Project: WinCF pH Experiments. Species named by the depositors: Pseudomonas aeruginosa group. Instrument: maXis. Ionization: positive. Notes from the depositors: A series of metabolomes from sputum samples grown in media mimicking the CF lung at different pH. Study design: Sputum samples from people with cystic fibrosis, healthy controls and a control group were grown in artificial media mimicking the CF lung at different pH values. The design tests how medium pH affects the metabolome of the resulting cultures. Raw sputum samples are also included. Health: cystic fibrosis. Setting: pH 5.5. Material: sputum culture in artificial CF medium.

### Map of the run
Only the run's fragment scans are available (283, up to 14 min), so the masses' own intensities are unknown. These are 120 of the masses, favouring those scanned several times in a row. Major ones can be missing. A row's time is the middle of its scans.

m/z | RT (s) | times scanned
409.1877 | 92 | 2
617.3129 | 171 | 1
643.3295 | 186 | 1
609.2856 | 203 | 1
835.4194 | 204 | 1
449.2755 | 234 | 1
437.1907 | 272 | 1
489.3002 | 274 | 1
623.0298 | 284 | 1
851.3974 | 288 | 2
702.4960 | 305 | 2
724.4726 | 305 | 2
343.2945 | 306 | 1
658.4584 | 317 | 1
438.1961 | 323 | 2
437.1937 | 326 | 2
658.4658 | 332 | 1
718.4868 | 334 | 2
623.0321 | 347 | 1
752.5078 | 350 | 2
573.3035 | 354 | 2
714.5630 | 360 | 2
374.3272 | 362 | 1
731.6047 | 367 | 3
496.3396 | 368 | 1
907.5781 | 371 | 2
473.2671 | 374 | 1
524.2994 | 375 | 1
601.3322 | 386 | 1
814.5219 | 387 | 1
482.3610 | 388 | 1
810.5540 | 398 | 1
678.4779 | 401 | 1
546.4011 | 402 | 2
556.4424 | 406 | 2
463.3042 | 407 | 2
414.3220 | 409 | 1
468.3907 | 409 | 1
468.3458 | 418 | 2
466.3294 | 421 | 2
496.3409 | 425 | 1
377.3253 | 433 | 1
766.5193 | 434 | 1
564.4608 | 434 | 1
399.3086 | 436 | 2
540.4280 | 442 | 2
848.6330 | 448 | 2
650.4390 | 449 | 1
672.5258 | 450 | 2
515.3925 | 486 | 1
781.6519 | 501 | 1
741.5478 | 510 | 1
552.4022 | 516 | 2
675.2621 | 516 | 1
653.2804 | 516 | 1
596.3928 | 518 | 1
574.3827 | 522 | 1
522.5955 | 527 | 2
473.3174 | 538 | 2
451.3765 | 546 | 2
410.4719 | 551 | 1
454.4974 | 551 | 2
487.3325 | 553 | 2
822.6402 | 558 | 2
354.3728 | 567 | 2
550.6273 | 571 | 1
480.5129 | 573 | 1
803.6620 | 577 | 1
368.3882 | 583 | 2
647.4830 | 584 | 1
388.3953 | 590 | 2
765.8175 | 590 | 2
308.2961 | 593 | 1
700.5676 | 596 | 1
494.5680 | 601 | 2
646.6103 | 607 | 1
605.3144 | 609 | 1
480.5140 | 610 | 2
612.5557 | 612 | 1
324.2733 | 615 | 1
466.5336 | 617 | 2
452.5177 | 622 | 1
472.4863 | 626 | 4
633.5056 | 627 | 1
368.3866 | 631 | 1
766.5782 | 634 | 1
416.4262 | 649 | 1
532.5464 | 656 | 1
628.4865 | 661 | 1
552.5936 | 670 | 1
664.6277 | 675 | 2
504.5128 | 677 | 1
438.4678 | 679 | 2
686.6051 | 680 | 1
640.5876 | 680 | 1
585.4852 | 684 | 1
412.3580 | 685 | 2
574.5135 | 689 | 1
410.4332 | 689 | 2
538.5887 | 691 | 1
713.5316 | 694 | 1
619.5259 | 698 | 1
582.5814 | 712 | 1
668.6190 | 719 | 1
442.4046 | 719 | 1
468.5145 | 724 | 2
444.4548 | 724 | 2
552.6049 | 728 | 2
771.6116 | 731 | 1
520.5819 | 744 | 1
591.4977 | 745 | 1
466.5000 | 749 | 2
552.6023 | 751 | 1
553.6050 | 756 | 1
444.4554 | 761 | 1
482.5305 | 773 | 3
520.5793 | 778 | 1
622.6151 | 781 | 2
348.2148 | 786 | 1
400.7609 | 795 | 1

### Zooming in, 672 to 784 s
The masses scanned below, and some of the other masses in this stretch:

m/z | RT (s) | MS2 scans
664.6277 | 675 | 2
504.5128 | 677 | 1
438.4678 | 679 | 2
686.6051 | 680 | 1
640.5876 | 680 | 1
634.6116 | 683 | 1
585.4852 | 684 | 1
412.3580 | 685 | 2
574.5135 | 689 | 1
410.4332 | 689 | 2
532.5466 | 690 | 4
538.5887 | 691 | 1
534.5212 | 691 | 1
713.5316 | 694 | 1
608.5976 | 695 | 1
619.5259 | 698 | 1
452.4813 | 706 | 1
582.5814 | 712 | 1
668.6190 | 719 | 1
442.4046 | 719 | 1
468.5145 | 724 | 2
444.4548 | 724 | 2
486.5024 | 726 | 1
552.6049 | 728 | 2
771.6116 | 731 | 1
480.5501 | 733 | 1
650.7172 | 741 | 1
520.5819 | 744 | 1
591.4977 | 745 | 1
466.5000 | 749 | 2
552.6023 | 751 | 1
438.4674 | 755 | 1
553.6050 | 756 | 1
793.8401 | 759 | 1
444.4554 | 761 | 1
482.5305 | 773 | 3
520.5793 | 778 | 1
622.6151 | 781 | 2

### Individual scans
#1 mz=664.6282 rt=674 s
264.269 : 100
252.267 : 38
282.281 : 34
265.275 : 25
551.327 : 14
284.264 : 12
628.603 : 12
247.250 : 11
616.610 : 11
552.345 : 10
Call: Tentatively the lipid Cer 42:2;O3 (C42H81NO4, [M+H]+). A better scan would help confirm this. (p = 0.62).
Annotated peaks: 252.267 = C17H34N+; 264.269 = C18H34N+; 628.603 = C42H78NO2+

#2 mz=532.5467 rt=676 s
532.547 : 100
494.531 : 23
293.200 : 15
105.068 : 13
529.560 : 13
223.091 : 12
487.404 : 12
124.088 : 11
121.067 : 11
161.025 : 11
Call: Tentative composition C36H70NO+. A better scan would help confirm this.

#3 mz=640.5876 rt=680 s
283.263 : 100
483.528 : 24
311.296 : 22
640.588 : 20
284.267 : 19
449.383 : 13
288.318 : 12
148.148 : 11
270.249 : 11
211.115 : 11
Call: Tentative composition C39H78NO5+.

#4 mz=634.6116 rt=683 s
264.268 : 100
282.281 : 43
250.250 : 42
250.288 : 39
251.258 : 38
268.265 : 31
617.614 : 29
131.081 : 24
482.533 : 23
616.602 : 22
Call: Level 3: Cer 18:1;O2/23:1 | C41H79NO3 | [M+H]+.
Annotated peaks: 264.268 = C18H34N+; 268.265 = C17H34NO+; 616.602 = C41H78NO2+

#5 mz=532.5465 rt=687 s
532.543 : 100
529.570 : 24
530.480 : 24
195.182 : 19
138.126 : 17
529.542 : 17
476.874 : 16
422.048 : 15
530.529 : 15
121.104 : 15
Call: Tentative composition C36H70NO+. A better scan would help confirm this. Some main peaks are unassigned, so the spectrum may be mixed.

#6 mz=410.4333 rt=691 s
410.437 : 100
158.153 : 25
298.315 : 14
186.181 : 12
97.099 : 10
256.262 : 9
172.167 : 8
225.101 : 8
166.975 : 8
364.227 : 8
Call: Tentative composition C27H56NO+. A better scan would help confirm this.

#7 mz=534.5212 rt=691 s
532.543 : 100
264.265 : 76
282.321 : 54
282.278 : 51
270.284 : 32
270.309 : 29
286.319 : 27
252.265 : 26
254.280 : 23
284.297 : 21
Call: Tentative composition C35H68NO2+. A better scan would help confirm this. Some main peaks are unassigned, so the spectrum may be mixed.

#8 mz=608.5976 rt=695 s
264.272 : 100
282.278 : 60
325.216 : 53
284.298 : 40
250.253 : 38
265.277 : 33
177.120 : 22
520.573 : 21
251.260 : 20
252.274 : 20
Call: Tentative composition C39H78NO3+. Some main peaks are unassigned, so the spectrum may be mixed.

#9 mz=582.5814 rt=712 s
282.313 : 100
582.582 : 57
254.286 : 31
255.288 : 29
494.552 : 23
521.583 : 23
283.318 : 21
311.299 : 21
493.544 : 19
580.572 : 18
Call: Tentative composition C37H76NO3+. Some main peaks are unassigned, so the spectrum may be mixed.

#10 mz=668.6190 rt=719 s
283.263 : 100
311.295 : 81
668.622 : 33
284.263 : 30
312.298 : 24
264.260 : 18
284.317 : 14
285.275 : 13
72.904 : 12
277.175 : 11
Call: Tentative composition C41H82NO5+. (p = 0.73).
Annotated peaks: 283.263 = C18H35O2+; 311.295 = C20H39O2+; 668.622 = C41H82NO5+ precursor

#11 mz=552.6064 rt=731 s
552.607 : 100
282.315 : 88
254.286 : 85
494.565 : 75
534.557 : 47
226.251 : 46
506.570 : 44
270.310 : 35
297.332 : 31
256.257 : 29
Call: Tentative composition C37H78NO+. Some main peaks are unassigned, so the spectrum may be mixed.

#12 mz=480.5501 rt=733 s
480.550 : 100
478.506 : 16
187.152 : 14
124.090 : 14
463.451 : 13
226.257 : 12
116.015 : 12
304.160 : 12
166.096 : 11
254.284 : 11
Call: Tentative composition C33H70N+. Some main peaks are unassigned, so the spectrum may be mixed.

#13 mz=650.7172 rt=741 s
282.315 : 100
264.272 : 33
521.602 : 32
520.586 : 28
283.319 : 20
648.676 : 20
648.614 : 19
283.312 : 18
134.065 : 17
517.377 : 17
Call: Tentative composition C44H92NO+. Some main peaks are unassigned, so the spectrum may be mixed.

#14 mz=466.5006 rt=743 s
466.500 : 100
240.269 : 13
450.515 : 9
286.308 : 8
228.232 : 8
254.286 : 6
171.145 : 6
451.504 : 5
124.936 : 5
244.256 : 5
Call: Tentative composition C31H64NO+. A better scan would help confirm this.

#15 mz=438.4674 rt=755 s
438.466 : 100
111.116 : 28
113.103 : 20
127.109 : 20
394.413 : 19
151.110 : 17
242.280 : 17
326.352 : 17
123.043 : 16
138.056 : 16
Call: Tentative composition C29H60NO+. Some main peaks are unassigned, so the spectrum may be mixed.

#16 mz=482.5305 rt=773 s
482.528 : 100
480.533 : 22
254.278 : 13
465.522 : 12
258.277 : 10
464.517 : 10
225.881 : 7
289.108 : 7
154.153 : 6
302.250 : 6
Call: Ion formula C32H68NO+; adduct and structure open. A better scan would help confirm this.

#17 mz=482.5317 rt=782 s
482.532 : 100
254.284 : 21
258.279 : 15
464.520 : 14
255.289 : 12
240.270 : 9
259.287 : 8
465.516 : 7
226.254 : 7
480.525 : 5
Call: Ion formula C32H68NO+; adduct and structure open. A better scan would help confirm this.

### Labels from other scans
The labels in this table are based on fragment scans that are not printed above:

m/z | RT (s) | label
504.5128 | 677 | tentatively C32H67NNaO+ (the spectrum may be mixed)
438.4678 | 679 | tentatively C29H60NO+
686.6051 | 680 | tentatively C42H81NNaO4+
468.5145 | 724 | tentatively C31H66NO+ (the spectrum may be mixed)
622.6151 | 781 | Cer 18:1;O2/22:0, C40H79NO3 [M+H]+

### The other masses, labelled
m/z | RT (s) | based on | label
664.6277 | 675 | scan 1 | tentatively Cer 42:2;O3, C42H81NO4 [M+H]+
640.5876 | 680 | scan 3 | tentatively C39H78NO5+
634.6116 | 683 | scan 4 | Cer 18:1;O2/23:1, C41H79NO3 [M+H]+
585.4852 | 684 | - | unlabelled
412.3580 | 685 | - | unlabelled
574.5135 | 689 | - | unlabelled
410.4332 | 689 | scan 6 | tentatively C27H56NO+
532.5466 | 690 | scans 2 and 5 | tentatively C36H70NO+
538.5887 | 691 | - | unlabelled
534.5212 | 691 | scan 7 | tentatively C35H68NO2+ (the spectrum may be mixed)
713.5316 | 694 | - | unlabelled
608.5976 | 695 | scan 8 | tentatively C39H78NO3+ (the spectrum may be mixed)
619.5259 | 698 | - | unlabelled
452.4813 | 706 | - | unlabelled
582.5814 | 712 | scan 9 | tentatively C37H76NO3+ (the spectrum may be mixed)
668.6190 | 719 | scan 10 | tentatively C41H82NO5+
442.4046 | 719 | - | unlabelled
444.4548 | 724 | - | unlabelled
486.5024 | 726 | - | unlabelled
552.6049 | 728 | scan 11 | tentatively C37H78NO+ (the spectrum may be mixed)
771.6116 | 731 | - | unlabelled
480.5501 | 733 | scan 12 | tentatively C33H70N+ (the spectrum may be mixed)
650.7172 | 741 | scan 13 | tentatively C44H92NO+ (the spectrum may be mixed)
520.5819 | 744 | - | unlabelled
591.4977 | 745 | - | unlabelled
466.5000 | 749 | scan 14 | tentatively C31H64NO+
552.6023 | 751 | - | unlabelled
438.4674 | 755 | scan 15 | tentatively C29H60NO+ (the spectrum may be mixed)
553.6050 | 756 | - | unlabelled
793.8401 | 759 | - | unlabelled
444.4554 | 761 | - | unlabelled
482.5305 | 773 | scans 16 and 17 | probably C32H68NO+
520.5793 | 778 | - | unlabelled